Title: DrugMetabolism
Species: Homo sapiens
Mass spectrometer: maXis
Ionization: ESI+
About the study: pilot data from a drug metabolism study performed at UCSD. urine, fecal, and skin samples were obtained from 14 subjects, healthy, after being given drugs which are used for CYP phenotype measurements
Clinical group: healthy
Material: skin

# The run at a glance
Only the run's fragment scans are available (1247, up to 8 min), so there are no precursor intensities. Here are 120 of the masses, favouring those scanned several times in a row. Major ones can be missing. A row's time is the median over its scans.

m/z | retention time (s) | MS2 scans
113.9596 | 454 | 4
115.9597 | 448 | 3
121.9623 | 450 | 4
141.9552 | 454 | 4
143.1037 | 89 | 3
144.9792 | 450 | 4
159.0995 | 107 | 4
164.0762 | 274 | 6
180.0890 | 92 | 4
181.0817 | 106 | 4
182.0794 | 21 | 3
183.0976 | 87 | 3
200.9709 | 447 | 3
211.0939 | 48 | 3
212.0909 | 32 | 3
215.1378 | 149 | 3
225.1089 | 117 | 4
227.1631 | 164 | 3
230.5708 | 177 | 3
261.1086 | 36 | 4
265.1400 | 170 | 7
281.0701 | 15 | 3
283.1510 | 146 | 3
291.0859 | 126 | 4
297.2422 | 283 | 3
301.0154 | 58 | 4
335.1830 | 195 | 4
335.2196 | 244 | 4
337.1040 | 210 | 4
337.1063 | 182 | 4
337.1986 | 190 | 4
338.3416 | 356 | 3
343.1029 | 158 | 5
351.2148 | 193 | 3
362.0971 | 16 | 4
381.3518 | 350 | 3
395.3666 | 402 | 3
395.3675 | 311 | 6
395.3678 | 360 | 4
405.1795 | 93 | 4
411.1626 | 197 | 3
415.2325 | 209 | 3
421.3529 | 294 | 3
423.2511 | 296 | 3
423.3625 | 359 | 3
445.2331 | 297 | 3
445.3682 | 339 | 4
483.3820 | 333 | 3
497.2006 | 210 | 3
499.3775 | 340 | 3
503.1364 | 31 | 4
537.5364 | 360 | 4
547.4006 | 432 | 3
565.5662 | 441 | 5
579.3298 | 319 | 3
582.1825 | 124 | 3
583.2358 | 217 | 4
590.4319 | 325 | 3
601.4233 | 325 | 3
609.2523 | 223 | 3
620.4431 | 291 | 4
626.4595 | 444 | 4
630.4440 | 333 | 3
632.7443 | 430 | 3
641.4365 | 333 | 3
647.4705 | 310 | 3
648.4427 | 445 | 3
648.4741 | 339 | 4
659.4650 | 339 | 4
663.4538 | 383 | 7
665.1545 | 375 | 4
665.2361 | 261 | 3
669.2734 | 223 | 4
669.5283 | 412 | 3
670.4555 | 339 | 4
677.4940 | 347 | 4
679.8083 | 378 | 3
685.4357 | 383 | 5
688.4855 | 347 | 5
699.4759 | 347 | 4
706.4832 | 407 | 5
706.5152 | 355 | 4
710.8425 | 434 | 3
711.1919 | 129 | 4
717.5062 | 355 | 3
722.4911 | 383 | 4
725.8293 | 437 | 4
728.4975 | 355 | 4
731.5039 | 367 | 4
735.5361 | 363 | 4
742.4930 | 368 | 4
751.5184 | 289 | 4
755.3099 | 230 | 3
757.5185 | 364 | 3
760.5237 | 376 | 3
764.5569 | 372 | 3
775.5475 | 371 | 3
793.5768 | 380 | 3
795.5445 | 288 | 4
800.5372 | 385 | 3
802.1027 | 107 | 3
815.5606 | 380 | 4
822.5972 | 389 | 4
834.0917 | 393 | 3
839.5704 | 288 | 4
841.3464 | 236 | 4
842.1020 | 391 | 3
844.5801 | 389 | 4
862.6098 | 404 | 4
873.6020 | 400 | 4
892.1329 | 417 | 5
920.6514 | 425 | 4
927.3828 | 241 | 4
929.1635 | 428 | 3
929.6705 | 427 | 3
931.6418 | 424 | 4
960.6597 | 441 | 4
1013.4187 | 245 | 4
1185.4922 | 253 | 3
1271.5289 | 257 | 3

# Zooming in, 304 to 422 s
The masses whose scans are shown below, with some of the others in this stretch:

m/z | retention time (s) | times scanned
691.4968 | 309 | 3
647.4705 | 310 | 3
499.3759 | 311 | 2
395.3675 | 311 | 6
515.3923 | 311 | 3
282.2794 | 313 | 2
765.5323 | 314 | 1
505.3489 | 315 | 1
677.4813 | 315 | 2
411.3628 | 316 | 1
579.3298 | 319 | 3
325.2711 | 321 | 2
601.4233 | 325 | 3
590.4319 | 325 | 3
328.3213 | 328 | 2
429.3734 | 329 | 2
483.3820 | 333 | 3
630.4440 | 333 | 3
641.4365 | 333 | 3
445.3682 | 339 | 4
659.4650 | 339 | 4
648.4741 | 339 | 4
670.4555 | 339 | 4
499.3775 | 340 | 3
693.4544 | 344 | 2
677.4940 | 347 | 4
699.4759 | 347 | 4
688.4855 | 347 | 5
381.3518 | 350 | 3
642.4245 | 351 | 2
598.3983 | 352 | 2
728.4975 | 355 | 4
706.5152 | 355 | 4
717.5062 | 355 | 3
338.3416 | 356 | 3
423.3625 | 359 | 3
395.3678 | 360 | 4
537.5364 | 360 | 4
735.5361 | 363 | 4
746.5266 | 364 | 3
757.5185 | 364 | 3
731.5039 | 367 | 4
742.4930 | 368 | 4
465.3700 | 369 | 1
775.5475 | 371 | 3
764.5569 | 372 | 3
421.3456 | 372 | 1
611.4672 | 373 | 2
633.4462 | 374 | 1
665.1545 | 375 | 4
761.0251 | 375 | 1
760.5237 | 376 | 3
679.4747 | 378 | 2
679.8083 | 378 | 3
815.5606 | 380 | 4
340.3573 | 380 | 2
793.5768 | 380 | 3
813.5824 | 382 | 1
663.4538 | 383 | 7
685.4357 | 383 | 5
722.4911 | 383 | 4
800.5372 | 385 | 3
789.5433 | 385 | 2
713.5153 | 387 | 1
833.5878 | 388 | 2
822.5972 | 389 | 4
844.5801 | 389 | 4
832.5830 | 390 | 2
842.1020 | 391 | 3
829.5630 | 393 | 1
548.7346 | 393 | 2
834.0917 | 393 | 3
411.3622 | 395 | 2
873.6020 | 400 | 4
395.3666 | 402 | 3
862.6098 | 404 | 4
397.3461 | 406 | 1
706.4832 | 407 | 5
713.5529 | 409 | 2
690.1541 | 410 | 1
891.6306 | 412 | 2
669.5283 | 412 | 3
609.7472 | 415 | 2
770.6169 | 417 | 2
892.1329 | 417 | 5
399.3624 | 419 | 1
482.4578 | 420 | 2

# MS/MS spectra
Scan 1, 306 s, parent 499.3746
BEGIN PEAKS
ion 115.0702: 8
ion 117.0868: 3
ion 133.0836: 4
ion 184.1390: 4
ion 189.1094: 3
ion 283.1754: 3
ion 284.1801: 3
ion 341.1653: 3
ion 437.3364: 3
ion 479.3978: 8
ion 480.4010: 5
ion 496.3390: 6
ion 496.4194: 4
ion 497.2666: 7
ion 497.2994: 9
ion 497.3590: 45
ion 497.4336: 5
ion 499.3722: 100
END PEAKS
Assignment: Best ion formula, uncertain: C27H51N2O6+. The call may need more than this one scan.

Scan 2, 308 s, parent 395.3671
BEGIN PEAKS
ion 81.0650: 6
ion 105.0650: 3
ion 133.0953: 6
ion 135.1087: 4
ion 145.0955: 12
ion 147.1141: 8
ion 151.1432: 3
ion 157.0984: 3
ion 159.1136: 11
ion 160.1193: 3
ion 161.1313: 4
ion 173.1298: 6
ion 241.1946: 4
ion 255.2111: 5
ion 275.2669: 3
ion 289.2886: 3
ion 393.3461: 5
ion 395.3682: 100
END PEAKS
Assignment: Best ion formula, uncertain: C29H47+. This scan alone may not settle the call.

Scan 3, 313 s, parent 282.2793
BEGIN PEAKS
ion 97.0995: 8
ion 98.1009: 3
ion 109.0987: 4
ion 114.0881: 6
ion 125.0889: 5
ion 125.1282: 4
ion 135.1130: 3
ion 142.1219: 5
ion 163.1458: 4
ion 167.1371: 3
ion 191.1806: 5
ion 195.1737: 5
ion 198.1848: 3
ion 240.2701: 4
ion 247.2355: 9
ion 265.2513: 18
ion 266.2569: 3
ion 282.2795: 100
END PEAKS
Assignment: Tentatively the lipid FA 18:1 amide (C18H35NO, [M+H]+).

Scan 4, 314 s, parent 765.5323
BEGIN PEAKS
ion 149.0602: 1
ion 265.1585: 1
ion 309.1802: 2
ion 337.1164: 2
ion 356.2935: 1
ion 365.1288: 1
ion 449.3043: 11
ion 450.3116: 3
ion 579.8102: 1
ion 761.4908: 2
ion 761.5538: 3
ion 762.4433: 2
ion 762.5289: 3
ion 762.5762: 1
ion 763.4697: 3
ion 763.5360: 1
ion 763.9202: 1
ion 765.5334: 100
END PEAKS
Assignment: Best ion formula, uncertain: C38H78NaO13+. This ion alone may not settle the call.

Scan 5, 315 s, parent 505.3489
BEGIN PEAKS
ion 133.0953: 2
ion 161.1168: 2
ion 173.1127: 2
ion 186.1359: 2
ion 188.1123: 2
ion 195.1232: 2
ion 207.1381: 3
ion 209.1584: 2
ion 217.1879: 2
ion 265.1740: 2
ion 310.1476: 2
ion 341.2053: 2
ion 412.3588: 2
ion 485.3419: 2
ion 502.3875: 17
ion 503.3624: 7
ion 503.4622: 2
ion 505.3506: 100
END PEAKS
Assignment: Best ion formula, uncertain: C28H50NaO6+. This ion alone may not settle the call.

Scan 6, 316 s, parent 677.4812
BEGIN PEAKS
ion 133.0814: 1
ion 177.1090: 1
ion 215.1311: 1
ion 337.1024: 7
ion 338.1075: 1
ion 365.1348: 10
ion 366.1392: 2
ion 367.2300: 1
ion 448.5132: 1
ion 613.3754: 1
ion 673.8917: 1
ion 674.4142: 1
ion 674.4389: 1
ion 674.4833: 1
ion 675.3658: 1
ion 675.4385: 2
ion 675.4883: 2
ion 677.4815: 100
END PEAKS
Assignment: Best ion formula, uncertain: C34H70NaO11+. This ion alone may not settle the call.

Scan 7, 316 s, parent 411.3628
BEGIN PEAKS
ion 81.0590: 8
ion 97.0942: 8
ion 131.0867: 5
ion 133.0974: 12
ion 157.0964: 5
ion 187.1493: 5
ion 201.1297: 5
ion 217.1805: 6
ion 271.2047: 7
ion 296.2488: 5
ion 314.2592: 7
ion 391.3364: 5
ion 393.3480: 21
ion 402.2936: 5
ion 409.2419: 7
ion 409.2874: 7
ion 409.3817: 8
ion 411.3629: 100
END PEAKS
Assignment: Best ion formula, uncertain: C29H47O+.

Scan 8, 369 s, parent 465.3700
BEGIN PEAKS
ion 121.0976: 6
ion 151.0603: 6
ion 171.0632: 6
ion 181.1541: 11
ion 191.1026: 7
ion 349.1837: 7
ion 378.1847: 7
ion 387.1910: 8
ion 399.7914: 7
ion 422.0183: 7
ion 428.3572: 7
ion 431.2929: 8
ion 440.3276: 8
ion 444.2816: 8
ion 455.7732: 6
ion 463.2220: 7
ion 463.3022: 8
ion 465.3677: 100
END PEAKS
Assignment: Ion formula C30H50NaO2+; adduct and structure open. This ion alone may not settle the call.

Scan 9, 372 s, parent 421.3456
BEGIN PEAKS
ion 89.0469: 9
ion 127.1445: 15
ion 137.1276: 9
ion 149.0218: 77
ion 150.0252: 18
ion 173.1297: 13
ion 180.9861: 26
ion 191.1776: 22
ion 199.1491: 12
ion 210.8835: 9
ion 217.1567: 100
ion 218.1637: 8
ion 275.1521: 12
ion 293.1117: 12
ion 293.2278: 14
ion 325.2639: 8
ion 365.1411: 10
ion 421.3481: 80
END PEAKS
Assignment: Best ion formula, uncertain: C30H45O+. This scan alone may not settle the call.

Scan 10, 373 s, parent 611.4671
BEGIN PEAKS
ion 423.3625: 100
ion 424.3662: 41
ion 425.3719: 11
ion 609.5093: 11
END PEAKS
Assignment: Likely formula C39H62O5 ([M+H]+, ion C39H63O5+). Estimated probability 0.88. Class: Prenol lipids.
Peaks: 423.3625 C30H47O+

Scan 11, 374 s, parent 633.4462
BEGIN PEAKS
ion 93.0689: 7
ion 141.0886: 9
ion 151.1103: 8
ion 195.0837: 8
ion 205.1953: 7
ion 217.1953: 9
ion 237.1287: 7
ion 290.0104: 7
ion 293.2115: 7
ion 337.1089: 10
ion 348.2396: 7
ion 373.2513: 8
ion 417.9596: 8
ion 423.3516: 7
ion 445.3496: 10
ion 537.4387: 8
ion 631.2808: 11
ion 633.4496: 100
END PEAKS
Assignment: Appears at about the same time as scan 10, and the two masses fit one molecule, C39H62O5, as [M+H]+ there and [M+Na]+ here. So this ion is probably C39H62NaO5+.

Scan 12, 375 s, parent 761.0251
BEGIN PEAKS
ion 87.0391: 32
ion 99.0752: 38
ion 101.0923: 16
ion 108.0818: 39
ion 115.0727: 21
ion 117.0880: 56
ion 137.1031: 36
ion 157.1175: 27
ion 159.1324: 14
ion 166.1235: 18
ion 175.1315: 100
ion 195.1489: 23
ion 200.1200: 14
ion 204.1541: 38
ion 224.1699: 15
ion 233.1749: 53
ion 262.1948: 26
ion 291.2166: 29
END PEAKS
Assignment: Low-mass fragments fit 166.1235 C10H16NO+, 108.0818 C7H10N+. No confident formula. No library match.

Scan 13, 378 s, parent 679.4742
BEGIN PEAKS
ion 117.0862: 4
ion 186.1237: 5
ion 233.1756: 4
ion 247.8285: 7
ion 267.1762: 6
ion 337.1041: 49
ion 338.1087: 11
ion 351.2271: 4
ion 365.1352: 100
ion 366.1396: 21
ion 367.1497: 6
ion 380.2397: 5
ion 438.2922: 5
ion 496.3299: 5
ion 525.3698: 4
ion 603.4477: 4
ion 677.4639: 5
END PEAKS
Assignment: Candidate ion formulas, none certain: C37H68NaO9+, score 0.10. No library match.

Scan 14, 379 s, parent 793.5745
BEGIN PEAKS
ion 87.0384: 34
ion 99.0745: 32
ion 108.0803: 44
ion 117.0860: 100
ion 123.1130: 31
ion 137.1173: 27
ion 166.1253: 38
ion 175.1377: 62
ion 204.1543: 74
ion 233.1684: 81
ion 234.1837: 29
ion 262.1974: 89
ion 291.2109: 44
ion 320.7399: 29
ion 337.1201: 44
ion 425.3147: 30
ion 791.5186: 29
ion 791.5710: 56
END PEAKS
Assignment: Ion formula C44H83NaO8P+; adduct and structure open. This ion alone may not settle the call.

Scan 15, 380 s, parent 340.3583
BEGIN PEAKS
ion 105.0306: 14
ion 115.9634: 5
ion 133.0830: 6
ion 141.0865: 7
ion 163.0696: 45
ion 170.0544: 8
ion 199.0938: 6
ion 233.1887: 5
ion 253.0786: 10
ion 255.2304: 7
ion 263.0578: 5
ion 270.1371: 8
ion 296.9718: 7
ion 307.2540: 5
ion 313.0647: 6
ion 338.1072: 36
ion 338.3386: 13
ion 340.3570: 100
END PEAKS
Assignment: Best ion formula, uncertain: C22H46NO+. This scan alone may not settle the call.

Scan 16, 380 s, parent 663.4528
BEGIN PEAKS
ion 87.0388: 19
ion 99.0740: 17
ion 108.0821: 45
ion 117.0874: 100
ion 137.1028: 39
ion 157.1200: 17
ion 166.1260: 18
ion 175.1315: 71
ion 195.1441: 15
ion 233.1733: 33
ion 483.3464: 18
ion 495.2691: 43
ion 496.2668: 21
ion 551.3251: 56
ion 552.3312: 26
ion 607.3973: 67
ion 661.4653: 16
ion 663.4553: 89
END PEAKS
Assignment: Ion formula C42H64O4P+; adduct and structure open. This scan alone may not settle the call. Much of the strong signal is not assigned to this ion.

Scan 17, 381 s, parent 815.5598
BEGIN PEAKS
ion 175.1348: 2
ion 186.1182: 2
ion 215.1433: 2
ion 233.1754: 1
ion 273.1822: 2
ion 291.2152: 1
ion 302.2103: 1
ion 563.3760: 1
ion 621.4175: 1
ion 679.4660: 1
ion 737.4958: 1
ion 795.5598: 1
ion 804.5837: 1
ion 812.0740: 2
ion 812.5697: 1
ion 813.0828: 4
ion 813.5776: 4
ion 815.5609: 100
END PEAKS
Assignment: Best ion formula, uncertain: C46H81NaO8P+. This ion alone may not settle the call.

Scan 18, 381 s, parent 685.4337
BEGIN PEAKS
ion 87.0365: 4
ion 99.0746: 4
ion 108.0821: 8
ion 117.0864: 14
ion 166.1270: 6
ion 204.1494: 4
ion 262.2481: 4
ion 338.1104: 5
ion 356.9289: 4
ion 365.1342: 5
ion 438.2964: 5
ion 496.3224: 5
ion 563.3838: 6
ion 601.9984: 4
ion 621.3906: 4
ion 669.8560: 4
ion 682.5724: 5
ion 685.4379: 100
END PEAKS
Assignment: Ion formula C42H63NaO4P+; adduct and structure open. This ion alone may not settle the call.

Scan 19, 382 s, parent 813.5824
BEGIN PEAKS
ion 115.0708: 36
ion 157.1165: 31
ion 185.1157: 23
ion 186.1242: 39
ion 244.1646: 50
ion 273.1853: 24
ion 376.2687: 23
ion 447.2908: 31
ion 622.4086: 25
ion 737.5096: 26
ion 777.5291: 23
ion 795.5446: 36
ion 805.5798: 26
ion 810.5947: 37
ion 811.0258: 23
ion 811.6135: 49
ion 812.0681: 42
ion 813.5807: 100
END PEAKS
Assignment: Best ion formula, uncertain: C47H83NaO7P+. This ion alone may not settle the call.

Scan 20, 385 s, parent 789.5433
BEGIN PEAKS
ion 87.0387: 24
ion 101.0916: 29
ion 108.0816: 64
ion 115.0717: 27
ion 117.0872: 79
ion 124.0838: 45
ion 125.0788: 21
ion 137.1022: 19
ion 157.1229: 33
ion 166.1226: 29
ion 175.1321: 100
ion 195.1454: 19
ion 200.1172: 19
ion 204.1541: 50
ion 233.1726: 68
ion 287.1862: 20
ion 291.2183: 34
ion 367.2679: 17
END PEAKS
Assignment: Low-mass fragments fit 157.1229 C9H17O2+, 108.0816 C7H10N+. No confident formula. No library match.

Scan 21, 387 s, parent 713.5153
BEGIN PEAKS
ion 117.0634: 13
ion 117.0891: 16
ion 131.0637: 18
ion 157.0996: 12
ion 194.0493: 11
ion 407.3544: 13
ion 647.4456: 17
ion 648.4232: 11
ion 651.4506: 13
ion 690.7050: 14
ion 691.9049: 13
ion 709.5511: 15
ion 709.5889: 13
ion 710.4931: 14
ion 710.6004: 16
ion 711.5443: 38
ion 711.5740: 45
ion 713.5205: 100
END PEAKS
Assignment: Best ion formula, uncertain: C38H74NaO10+. This ion alone may not settle the call.

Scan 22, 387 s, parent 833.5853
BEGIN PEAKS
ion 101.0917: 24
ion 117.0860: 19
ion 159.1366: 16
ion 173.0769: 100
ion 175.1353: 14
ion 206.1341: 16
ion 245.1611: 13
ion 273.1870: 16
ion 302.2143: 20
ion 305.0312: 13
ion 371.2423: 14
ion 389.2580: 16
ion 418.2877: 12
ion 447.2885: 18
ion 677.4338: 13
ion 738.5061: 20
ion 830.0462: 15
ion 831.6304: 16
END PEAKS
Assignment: Best ion formula, uncertain: C48H83NO8P+. The selected precursor is its M+1 isotope peak.

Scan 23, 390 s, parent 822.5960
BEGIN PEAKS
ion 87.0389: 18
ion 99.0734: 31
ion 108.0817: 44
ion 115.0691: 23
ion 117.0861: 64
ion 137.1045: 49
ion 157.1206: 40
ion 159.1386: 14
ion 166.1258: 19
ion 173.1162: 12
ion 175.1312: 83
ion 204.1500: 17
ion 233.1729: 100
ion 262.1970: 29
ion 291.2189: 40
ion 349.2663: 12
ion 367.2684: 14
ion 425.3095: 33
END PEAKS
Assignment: Low-mass fragments fit 159.1386 C9H19O2+, 108.0817 C7H10N+. No confident formula. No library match.

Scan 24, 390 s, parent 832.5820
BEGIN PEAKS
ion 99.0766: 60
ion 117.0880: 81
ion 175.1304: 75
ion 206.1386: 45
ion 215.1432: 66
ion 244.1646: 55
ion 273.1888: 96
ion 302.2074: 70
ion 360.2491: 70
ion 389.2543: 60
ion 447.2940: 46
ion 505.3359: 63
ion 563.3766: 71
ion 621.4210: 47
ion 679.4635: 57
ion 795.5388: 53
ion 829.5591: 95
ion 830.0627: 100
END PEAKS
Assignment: Best ion formula, uncertain: C48H83NO8P+. This scan alone may not settle the call.

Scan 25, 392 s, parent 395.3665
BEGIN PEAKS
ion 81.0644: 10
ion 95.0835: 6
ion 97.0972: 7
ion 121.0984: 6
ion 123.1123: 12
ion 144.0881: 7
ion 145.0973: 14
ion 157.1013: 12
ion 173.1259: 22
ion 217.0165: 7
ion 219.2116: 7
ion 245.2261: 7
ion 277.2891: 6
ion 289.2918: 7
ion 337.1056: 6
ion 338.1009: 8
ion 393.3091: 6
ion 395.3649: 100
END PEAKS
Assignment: Ion formula C29H47+; adduct and structure open. This scan alone may not settle the call.

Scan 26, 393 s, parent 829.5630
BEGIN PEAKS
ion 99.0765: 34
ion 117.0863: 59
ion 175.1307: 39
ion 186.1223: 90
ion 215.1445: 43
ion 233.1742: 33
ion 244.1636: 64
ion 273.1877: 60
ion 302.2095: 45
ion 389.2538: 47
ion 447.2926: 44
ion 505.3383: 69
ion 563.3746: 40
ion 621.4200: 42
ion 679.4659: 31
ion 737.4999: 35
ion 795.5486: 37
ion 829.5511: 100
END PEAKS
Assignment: No confident formula. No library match.

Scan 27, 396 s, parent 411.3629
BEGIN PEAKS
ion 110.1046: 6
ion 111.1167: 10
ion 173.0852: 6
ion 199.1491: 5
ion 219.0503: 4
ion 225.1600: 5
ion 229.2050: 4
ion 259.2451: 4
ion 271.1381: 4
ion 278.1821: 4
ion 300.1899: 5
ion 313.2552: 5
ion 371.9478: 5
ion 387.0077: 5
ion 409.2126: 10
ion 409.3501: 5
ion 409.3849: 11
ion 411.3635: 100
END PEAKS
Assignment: Best ion formula, uncertain: C29H47O+. This scan alone may not settle the call.

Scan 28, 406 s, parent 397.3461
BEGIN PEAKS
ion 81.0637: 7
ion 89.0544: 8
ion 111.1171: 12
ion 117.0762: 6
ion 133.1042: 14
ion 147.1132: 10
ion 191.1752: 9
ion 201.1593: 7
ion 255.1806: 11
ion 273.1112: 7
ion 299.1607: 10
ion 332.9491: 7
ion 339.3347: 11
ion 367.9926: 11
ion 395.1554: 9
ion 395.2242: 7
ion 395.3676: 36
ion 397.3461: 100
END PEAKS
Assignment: Best ion formula, uncertain: C28H45O+. This scan alone may not settle the call.

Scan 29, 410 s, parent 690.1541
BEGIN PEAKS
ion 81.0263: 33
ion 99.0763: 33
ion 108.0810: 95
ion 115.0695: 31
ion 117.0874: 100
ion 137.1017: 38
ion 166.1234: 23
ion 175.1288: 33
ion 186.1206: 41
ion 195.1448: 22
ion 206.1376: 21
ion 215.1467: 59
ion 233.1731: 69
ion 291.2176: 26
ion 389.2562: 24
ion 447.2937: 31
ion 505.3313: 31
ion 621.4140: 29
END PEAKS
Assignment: Low-mass fragments fit 166.1234 C10H16NO+, 108.0810 C7H10N+. No confident formula. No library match.

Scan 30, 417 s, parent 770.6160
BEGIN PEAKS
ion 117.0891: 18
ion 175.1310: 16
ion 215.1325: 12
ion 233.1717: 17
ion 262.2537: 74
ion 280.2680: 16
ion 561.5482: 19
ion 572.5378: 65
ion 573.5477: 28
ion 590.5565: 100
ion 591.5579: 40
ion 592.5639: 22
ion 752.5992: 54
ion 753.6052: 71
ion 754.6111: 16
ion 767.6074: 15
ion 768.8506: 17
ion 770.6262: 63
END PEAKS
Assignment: Likely formula C44H83NO9 ([M+H]+, ion C44H84NO9+). Estimated probability 0.91.
Peaks: 117.0891 C6H13O2+; 175.1310 C9H19O3+; 233.1717 C12H25O4+; 262.2537 C18H32N+; 572.5378 C38H70NO2+; 573.5477 C35H73O5+; 752.5992 C44H82NO8+

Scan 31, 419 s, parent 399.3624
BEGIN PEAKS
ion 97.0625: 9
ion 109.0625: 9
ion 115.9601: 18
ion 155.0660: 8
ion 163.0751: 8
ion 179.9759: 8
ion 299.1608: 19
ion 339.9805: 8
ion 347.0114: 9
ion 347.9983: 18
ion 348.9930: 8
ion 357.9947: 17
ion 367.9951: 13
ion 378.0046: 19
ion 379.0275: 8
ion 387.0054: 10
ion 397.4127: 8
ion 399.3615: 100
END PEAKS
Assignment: Best ion formula, uncertain: C28H47O+. This scan alone may not settle the call.

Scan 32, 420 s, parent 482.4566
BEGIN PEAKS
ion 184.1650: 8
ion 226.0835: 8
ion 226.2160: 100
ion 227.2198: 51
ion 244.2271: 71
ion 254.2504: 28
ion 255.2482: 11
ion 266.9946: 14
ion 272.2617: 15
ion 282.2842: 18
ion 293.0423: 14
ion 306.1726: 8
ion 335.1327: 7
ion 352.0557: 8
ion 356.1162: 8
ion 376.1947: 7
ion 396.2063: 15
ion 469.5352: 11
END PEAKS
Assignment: Ion formula C30H60NO3+; adduct and structure open. This scan alone may not settle the call.

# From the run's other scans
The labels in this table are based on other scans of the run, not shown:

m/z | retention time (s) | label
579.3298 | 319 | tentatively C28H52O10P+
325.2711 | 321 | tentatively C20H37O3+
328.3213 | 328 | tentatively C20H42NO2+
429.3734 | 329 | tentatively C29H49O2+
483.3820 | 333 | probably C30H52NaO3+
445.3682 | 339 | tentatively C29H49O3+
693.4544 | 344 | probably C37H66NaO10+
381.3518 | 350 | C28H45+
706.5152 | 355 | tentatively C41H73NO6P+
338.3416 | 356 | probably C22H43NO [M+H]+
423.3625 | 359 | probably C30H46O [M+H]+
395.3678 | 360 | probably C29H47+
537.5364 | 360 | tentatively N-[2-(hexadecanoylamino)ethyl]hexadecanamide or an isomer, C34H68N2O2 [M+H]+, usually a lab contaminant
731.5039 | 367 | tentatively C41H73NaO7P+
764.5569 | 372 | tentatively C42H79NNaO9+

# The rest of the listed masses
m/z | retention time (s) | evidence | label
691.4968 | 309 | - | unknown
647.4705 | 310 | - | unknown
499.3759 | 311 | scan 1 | tentatively C27H51N2O6+
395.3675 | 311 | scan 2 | tentatively C29H47+
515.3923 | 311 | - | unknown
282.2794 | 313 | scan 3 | tentatively FA 18:1 amide, C18H35NO [M+H]+, usually a lab contaminant
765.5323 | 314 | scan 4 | tentatively C38H78NaO13+
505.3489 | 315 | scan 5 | tentatively C28H50NaO6+
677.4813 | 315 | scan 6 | tentatively C34H70NaO11+
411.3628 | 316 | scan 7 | tentatively C29H47O+
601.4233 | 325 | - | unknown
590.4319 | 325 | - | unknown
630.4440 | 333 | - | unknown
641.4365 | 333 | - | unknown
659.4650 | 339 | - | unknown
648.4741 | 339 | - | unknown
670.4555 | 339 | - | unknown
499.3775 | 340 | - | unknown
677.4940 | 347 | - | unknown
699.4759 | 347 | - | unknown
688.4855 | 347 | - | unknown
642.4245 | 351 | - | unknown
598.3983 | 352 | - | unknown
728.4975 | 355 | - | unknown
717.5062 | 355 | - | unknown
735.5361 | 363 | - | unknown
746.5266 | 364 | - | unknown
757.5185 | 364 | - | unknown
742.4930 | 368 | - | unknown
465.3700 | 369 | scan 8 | probably C30H50NaO2+
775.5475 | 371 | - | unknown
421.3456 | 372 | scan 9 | tentatively C30H45O+
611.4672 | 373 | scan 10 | probably C39H62O5 [M+H]+
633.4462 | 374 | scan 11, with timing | probably [M+Na]+ of the molecule that gives 611.4672 (C39H62O5)
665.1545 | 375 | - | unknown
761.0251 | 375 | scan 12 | unknown
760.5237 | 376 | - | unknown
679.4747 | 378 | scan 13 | unknown
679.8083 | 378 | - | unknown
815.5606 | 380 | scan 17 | tentatively C46H81NaO8P+
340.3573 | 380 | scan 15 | tentatively C22H46NO+
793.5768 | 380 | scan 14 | probably C44H83NaO8P+
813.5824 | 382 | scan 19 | tentatively C47H83NaO7P+
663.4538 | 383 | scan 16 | probably C42H64O4P+ (the spectrum may be mixed)
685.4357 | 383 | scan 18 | probably C42H63NaO4P+
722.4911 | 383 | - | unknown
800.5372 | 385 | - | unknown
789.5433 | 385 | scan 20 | unknown
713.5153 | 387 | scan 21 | tentatively C38H74NaO10+
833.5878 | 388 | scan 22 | perhaps an isotope peak of C48H83NO8P+
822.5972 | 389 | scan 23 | unknown
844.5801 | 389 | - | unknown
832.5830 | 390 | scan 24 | tentatively C48H83NO8P+
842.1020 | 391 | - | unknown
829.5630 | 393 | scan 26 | unknown
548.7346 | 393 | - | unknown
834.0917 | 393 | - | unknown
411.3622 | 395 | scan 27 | tentatively C29H47O+
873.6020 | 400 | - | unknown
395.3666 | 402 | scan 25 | probably C29H47+
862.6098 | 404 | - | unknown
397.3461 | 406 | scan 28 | tentatively C28H45O+
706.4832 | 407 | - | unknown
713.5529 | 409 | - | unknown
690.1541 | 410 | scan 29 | unknown
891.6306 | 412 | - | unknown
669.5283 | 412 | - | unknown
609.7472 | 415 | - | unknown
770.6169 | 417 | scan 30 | probably C44H83NO9 [M+H]+
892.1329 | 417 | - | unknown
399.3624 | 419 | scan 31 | tentatively C28H47O+
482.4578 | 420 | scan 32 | probably C30H60NO3+

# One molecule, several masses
- At 373 s, 2 masses probably come from one molecule, C39H62O5: 611.4672 [M+H]+ and 633.4462 [M+Na]+.